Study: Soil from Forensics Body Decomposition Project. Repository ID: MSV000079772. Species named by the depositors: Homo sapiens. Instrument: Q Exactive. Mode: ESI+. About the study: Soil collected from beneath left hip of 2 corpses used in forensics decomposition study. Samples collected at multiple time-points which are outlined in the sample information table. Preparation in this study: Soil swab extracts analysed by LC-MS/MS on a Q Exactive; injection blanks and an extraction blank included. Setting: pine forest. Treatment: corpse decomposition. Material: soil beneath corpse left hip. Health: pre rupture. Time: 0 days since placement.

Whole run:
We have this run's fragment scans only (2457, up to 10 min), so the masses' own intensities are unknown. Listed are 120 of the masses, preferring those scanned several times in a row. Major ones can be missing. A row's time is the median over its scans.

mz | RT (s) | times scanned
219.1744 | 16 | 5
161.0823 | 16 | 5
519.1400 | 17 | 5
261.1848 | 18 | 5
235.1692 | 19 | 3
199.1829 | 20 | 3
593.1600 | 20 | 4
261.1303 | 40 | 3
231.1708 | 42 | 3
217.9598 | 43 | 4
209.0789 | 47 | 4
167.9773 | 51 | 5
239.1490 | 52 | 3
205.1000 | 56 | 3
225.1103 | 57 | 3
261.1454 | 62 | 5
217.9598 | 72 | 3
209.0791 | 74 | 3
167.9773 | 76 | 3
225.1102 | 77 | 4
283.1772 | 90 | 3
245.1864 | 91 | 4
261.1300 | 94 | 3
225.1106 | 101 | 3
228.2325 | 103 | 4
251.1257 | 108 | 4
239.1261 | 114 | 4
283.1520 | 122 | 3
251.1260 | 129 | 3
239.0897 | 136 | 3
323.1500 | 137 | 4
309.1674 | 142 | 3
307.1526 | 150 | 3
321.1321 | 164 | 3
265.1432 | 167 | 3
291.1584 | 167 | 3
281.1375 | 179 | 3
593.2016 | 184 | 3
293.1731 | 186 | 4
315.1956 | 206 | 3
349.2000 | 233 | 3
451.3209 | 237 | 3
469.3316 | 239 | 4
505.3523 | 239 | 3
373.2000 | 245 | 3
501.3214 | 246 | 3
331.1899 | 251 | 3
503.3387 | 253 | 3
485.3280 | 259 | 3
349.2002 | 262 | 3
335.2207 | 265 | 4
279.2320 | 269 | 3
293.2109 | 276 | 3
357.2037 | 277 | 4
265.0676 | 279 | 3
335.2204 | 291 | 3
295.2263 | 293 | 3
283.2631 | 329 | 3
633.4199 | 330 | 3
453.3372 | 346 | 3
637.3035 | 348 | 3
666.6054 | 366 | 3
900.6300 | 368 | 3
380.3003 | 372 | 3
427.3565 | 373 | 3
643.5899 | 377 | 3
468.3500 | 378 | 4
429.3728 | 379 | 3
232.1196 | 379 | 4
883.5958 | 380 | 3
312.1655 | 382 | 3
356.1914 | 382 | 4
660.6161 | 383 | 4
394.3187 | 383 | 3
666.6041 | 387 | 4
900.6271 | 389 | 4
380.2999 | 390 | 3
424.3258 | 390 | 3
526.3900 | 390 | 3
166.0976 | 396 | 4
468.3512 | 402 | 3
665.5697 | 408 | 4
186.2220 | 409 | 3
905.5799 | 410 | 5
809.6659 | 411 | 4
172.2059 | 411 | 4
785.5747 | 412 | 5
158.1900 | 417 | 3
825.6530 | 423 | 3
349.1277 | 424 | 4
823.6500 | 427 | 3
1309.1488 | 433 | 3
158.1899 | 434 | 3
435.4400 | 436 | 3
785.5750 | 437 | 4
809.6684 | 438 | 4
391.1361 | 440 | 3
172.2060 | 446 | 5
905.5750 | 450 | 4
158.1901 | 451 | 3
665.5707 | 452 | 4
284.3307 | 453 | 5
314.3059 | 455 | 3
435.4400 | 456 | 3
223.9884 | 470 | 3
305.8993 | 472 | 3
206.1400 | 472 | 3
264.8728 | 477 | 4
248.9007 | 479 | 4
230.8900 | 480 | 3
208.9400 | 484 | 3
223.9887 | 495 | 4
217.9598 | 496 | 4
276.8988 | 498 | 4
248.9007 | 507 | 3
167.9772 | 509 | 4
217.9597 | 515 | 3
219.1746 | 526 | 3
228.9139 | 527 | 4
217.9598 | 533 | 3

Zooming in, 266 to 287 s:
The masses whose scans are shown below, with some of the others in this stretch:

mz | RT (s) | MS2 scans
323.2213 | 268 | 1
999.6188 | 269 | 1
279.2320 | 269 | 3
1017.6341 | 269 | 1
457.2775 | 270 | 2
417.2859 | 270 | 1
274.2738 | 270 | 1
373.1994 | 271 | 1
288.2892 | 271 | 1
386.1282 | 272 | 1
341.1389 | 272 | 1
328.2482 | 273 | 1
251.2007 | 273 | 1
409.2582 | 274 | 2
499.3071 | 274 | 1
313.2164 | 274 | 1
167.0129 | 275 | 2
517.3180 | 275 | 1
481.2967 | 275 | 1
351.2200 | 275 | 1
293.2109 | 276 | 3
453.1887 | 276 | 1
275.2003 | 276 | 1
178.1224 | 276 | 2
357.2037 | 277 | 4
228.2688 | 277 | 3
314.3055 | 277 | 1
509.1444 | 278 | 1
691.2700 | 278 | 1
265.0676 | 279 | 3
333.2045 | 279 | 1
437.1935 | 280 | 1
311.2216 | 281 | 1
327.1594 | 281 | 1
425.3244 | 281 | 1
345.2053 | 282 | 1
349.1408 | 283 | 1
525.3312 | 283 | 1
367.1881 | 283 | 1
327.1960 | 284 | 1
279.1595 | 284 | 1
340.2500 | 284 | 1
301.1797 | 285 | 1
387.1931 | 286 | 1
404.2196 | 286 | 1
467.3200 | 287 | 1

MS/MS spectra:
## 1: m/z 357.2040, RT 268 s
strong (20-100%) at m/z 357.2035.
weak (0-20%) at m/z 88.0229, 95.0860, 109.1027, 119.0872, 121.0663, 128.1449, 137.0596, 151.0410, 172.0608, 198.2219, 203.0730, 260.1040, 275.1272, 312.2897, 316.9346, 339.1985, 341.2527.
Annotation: Ion formula probably C20H30NaO4+. A better scan would help confirm this.

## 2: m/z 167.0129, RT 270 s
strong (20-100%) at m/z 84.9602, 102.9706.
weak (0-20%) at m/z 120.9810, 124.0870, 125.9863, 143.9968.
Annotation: Likely inorganic or metal-containing ion. (p = 0.80)

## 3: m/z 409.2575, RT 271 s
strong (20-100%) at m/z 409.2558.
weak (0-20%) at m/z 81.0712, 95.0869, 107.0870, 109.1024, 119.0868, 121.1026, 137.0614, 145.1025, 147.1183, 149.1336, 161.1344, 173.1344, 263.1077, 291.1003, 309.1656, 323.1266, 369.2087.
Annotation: Ion formula probably C23H37O6+. A better scan would help confirm this.

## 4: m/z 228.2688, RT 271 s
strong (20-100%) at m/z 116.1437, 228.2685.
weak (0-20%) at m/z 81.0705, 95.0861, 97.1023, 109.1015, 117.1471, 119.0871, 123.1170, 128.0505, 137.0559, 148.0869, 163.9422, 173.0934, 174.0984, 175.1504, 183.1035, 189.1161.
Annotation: The ion is C15H34N+. (p = 0.98). Class: Organonitrogen compounds. A better scan would help confirm this.
Assigned peaks:
228.2685 precursor
116.1437 C7H18N+
97.1023 C7H13+

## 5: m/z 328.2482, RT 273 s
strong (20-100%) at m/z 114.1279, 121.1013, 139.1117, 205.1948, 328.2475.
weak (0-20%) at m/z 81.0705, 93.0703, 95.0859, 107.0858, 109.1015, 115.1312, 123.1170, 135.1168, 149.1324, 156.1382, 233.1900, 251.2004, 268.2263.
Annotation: The ion is C18H34NO4+. (p = 0.98).
Assigned peaks:
328.2475 precursor
268.2263 C16H30NO2+ (C2H4O2 lost)
251.2004 C16H27O2+ (C2H7NO2 lost)
233.1900 C16H25O+
205.1948 C15H25+
156.1382 C9H18NO+
149.1324 C11H17+
139.1117 C9H15O+
135.1168 C10H15+
123.1170 C9H15+
114.1279 C7H16N+
109.1015 C8H13+
107.0858 C8H11+
95.0859 C7H11+
93.0703 C7H9+
81.0705 C6H9+

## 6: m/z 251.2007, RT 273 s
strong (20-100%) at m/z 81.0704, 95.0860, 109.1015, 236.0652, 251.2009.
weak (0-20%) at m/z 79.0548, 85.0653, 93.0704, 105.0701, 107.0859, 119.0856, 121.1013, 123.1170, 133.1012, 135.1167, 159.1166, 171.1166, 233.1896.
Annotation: The ion is C16H27O2+. (p = 1.00).
Assigned peaks:
251.2009 precursor
233.1896 C16H25O+ (H2O lost)
171.1166 C13H15+
135.1167 C10H15+
123.1170 C9H15+
119.0856 C9H11+
109.1015 C8H13+
107.0859 C8H11+
105.0701 C8H9+
95.0860 C7H11+
93.0704 C7H9+
85.0653 C5H9O+
81.0704 C6H9+
79.0548 C6H7+

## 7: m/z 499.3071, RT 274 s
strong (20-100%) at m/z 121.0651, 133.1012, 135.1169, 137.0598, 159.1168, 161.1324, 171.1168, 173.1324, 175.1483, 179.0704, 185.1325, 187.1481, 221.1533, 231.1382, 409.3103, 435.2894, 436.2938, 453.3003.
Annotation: Ion formula probably C30H43O6+. (p = 0.89).
Assigned peaks:
453.3003 C29H41O4+ (CH2O2 lost)
435.2894 C29H39O3+ (CH2O2 + H2O lost)
409.3103 C28H41O2+ (C2H2O4 lost)
231.1382 C15H19O2+
221.1533 C14H21O2+
187.1481 C14H19+
185.1325 C14H17+
179.0704 C10H11O3+
175.1483 C13H19+
173.1324 C13H17+
171.1168 C13H15+
161.1324 C12H17+
159.1168 C12H15+
137.0598 C8H9O2+
135.1169 C10H15+
121.0651 C8H9O+

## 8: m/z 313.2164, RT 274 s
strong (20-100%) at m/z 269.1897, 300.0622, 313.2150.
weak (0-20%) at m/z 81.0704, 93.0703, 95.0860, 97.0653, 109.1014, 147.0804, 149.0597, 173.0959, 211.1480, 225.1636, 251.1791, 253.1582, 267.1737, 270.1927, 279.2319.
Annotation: The ion is C21H29O2+. (p = 0.99).
Structure candidates, most likely first:
spiro[androst-5-en-3,2'-(1,3)-dioxolane]-17-one, CC12CCC3C(CC=C4CC5(CCC43C)OCCO5)C1CCC2=O as [M+H-H2O]+: 0.09
dydrogesterone, CC(=O)C1CCC2C3C=CC4=CC(=O)CCC4(C)C3CCC12C as [M+H]+: 0.08
hydroxyprogesterone, CC(=O)C1(O)CCC2C3CCC4=CC(=O)CCC4(C)C3CCC21C as [M+H-H2O]+: 0.08
Dehydroepiandrosterone acetate, CC(=O)OC1CCC2(C)C(=CCC3C4CCC(=O)C4(C)CCC32)C1 as [M+H-H2O]+: 0.05
other: 0.70
Assigned peaks:
313.2150 precursor
269.1897 C19H25O+ (C2H4O lost)
267.1737 C19H23O+ (C2H6O lost)
253.1582 C18H21O+ (C3H8O lost)
251.1791 C19H23+ (C2H6O2 lost)
225.1636 C17H21+ (C4H8O2 lost)
211.1480 C16H19+
173.0959 C12H13O+
149.0597 C9H9O2+
147.0804 C10H11O+
109.1014 C8H13+
97.0653 C6H9O+
95.0860 C7H11+
93.0703 C7H9+
81.0704 C6H9+

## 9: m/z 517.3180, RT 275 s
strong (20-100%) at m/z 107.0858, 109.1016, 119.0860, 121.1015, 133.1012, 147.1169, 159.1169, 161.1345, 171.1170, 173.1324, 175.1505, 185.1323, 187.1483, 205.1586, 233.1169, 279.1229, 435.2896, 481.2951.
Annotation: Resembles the [M+H]+ spectrum of ilexgeninA (CC1CCC2(C(=O)O)CCC3(C)C(=CCC4C5(C)CCC(O)C(C)(C(=O)O)C5CCC43C)C2C1(C)O, m/z 503.3367); the precursor differs by +O -H2. So [M+H]+ of C30H44O7. Treat the relationship as a lead only.
Assigned peaks:
481.2951 C30H41O5+ (2 H2O lost)
435.2896 C29H39O3+
233.1169 C14H17O3+
187.1483 C14H19+
185.1323 C14H17+
173.1324 C13H17+
171.1170 C13H15+
159.1169 C12H15+
147.1169 C11H15+
119.0860 C9H11+
109.1016 C8H13+
107.0858 C8H11+

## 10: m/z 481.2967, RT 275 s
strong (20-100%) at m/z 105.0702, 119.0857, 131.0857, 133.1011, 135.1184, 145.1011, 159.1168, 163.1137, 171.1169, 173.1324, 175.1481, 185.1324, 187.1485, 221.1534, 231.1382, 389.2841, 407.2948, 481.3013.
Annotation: Appears at about the same time as scan 9, and the two masses fit one molecule, C30H44O7, as [M+H]+ there and [M+H-2H2O]+ here. The ion is then C30H41O5+.
Assigned peaks:
407.2948 C28H39O2+ (C2H2O3 lost)
389.2841 C28H37O+ (C2H4O4 lost)
231.1382 C15H19O2+
221.1534 C14H21O2+
187.1485 C14H19+
185.1324 C14H17+
175.1481 C13H19+
173.1324 C13H17+
171.1169 C13H15+
159.1168 C12H15+
145.1011 C11H13+
131.0857 C10H11+
119.0857 C9H11+
105.0702 C8H9+

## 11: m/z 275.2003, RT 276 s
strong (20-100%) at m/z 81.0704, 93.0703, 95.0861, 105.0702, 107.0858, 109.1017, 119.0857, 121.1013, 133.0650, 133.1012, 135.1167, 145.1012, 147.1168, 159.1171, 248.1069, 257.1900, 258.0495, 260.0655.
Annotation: The ion is C18H27O2+. (p = 1.00).
Assigned peaks:
257.1900 C18H25O+ (H2O lost)
159.1171 C12H15+
147.1168 C11H15+
145.1012 C11H13+
135.1167 C10H15+
133.0650 C9H9O+
119.0857 C9H11+
109.1017 C8H13+
107.0858 C8H11+
105.0702 C8H9+
95.0861 C7H11+
93.0703 C7H9+
81.0704 C6H9+

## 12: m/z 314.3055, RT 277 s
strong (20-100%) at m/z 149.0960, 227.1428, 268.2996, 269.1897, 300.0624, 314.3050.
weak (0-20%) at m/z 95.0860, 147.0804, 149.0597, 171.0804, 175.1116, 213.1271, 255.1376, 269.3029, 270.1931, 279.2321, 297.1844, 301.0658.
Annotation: C19H40NO2+; most likely C19H39NO2 as [M+H]+. No structure assigned.

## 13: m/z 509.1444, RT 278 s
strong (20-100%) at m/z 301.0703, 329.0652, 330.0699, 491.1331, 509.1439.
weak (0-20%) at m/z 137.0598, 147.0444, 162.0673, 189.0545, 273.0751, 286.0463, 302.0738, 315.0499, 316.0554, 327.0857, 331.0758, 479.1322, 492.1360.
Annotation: C27H25O10+; most likely C27H24O10 as [M+H]+. No structure assigned. (p = 0.96).
Assigned peaks:
509.1439 precursor
491.1331 C27H23O9+ (H2O lost)
479.1322 C26H23O9+ (CH2O lost)
329.0652 C17H13O7+
315.0499 C16H11O7+
301.0703 C16H13O6+

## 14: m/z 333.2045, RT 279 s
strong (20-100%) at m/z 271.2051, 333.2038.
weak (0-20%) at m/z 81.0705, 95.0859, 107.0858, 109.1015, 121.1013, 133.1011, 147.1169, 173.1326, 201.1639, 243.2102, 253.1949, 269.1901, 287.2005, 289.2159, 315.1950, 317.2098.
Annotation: Ion formula probably C20H29O4+. (p = 0.87).
Assigned peaks:
333.2038 precursor
315.1950 C20H27O3+ (H2O lost)
289.2159 C19H29O2+ (CO2 lost)
287.2005 C19H27O2+ (CH2O2 lost)
271.2051 C19H27O+ (CH2O3 lost)
269.1901 C19H25O+ (CH2O2 + H2O lost)
253.1949 C19H25+ (CH4O4 lost)
243.2102 C18H27+ (C2H2O4 lost)
201.1639 C15H21+
173.1326 C13H17+
147.1169 C11H15+
109.1015 C8H13+
107.0858 C8H11+
95.0859 C7H11+
81.0705 C6H9+

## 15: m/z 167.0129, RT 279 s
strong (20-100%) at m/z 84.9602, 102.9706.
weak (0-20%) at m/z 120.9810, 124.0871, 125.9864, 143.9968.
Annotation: Likely inorganic or metal-containing ion. (p = 0.80)

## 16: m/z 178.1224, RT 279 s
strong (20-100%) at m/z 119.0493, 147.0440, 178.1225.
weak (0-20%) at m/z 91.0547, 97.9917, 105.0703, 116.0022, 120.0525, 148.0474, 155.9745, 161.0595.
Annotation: The ion is C11H16NO+.

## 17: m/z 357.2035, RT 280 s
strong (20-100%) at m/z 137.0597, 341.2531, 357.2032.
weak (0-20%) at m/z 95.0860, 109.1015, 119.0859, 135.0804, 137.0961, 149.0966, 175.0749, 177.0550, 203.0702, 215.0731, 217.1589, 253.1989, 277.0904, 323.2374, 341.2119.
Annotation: C20H30NaO4+; most likely C20H30O4 as [M+Na]+. No structure assigned. A better scan would help confirm this. (p = 0.73).
Assigned peaks:
357.2032 precursor
217.1589 C15H21O+
203.0702 C12H11O3+
177.0550 C10H9O3+
175.0749 C11H11O2+
149.0966 C10H13O+
137.0961 C9H13O+
137.0597 C8H9O2+
135.0804 C9H11O+
119.0859 C9H11+
109.1015 C8H13+
95.0860 C7H11+

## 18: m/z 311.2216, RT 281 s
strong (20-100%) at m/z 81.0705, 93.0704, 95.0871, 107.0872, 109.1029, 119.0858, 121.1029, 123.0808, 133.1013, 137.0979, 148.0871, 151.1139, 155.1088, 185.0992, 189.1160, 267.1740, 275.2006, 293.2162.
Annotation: The ion is C18H31O4+. A better scan would help confirm this. Some main peaks are unassigned, so the spectrum may be mixed.

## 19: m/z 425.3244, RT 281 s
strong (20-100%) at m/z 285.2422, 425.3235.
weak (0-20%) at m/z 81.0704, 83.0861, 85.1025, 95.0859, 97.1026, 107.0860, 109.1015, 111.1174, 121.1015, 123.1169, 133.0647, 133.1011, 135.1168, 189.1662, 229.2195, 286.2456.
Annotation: Ion formula probably C23H46NaO5+. This ion alone may not settle the call. (p = 0.71).
Assigned peaks:
425.3235 precursor
285.2422 C17H33O3+
135.1168 C10H15+
133.0647 C9H9O+
123.1169 C9H15+
111.1174 C8H15+
109.1015 C8H13+
107.0860 C8H11+
95.0859 C7H11+
83.0861 C6H11+
81.0704 C6H9+

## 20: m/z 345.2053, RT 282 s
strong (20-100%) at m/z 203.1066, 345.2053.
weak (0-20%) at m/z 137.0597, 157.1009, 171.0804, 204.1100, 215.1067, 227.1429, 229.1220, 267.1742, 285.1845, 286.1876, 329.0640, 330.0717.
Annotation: C21H29O4+; most likely C21H28O4 as [M+H]+. No structure assigned. (p = 0.97). Class: Prenol lipids.
Structure candidates for C21H28O4 [M+H]+, most likely first:
Methyl 15-hydroxy-7-oxodehydroabietate, COC(=O)C1(C)CCCC2(C)c3ccc(C(C)(C)O)cc3C(=O)CC12: 0.38
COC(=O)C1(C)CCCC2(C)c3cc(OC)c(C(C)=O)cc3CCC12: 0.27
COC(=O)C1(C)CCCC2(C)c3cc(O)c(C(C)C)cc3C(=O)CC12: 0.05
other: 0.30
Assigned peaks:
345.2053 precursor
285.1845 C19H25O2+ (C2H4O2 lost)
227.1429 C16H19O+
215.1067 C14H15O2+
203.1066 C13H15O2+
171.0804 C12H11O+

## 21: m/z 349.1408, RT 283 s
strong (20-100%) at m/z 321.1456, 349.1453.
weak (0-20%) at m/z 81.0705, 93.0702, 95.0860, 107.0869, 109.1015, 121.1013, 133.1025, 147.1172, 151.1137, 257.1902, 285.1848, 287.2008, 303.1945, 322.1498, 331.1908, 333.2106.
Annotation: Losses from the precursor: CO to 321.1456. Low-mass fragments fit 147.1172 C11H15+, 109.1015 C8H13+, 95.0860 C7H11+, 93.0702 C7H9+, 81.0705 C6H9+.

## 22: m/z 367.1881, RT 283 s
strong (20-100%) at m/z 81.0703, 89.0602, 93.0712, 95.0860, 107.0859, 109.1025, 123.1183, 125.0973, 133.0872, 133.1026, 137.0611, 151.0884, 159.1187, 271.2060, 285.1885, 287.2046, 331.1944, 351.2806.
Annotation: Appears at about the same time as scan 20, and the two masses fit one molecule, C21H28O4, as [M+H]+ there and [M+Na]+ here. Going by this scan only: Low-mass fragments fit 125.0973 C8H13O+, 109.1025 C8H13+, 107.0859 C8H11+, 95.0860 C7H11+, 89.0602 C4H9O2+, 81.0703 C6H9+. Commonly read as 89.0602 (polyethylene glycol unit), though other structures fit.

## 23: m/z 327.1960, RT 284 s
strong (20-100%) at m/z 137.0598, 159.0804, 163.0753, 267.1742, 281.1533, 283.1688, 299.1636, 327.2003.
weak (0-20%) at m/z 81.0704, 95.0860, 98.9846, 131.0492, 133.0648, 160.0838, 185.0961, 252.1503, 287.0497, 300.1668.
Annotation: Losses from the precursor: C2H4 to 299.1636, C2H6O to 281.1533, C2H4O2 to 267.1742. Formula candidates: C21H27O3+ 0.58. Assuming C21H27O3+: assigned ions: 299.1636 C19H23O3+, 283.1688 C19H23O2+, 281.1533 C19H21O2+, 267.1742 C19H23O+, 185.0961 C13H13O+, 163.0753 C10H11O2+, 159.0804 C11H11O+, 137.0598 C8H9O2+, 133.0648 C9H9O+, 131.0492 C9H7O+, 95.0860 C7H11+, 81.0704 C6H9+.

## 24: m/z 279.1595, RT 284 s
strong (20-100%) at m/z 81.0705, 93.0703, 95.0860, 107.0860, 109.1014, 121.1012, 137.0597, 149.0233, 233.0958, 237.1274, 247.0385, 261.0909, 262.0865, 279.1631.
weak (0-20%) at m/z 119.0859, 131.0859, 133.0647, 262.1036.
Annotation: Low-mass fragments fit 131.0859 C10H11+, 119.0859 C9H11+, 109.1014 C8H13+, 107.0860 C8H11+, 95.0860 C7H11+, 93.0703 C7H9+, 81.0705 C6H9+.

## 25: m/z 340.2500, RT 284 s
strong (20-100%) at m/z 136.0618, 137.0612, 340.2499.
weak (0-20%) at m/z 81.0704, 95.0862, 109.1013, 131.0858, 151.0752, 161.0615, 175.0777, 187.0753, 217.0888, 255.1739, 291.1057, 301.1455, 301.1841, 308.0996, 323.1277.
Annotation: Low-mass fragments fit 131.0858 C10H11+, 109.1013 C8H13+.

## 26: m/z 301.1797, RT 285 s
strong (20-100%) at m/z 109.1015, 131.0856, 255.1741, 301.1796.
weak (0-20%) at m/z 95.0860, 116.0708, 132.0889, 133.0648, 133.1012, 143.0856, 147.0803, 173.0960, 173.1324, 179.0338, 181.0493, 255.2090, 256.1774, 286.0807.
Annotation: C19H25O3+; most likely C19H24O3 as [M+H]+. No structure assigned. (p = 0.96). Class: Prenol lipids.
Structure candidates for C19H24O3 [M+H]+, most likely first:
Angustanoic acid G, CC(=O)c1ccc2c(c1)CCC1C(C)(C(=O)O)CCCC21C: 0.49
other: 0.51
Assigned peaks:
301.1796 precursor
255.1741 C18H23O+ (CH2O2 lost)
173.1324 C13H17+
173.0960 C12H13O+
147.0803 C10H11O+
143.0856 C11H11+
133.0648 C9H9O+
131.0856 C10H11+
109.1015 C8H13+
95.0860 C7H11+

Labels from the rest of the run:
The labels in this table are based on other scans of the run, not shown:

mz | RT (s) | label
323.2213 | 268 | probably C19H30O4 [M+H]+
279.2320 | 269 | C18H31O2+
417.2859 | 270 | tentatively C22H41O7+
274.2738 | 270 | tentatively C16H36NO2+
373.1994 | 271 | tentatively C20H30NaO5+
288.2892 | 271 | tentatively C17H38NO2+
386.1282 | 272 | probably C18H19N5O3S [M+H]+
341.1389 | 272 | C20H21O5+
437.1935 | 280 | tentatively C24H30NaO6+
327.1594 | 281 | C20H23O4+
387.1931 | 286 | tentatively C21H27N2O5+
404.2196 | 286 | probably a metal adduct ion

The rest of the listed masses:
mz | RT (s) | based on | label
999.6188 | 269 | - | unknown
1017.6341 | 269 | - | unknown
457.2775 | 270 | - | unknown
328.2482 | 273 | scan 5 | C18H34NO4+
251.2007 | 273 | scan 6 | C16H27O2+
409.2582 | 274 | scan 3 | tentatively C23H37O6+
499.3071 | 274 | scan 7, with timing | probably [M+H-H2O]+ of the molecule that gives 517.3180 (C30H44O7)
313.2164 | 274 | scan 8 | C21H29O2+
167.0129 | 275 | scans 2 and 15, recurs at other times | probably an inorganic or metal-containing ion (perhaps background, or a peak's tail)
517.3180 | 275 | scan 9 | probably C30H44O7 [M+H]+
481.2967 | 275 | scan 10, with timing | probably [M+H-2H2O]+ of the molecule that gives 517.3180 (C30H44O7)
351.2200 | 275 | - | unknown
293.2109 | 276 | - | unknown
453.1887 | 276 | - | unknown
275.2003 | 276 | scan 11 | C18H27O2+
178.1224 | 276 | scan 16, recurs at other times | probably C11H16NO+ (perhaps background, or a peak's tail)
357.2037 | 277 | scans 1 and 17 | probably C20H30O4 [M+Na]+
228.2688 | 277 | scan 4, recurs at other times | probably C15H34N+ (perhaps background, or a peak's tail)
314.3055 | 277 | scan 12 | probably C19H39NO2 [M+H]+
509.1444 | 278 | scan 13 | probably C27H24O10 [M+H]+
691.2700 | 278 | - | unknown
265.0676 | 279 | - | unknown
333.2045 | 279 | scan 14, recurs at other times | tentatively C20H29O4+ (perhaps background, or a peak's tail)
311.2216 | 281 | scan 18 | probably C18H31O4+ (the spectrum may be mixed)
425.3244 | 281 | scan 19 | tentatively C23H46NaO5+
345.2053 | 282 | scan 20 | probably C21H28O4 [M+H]+
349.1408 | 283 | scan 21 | unknown
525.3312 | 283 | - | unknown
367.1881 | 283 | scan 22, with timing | probably [M+Na]+ of the molecule that gives 345.2053 (C21H28O4)
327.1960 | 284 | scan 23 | unknown
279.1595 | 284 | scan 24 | unknown
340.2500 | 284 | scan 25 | unknown
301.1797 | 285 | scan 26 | probably C19H24O3 [M+H]+
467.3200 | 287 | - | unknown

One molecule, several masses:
- At 275 s, 3 masses probably come from one molecule, C30H44O7: 517.3180 [M+H]+, 499.3071 [M+H-H2O]+ and 481.2967 [M+H-2H2O]+.
- At 282 s, 2 masses probably come from one molecule, C21H28O4: 345.2053 [M+H]+ and 367.1881 [M+Na]+.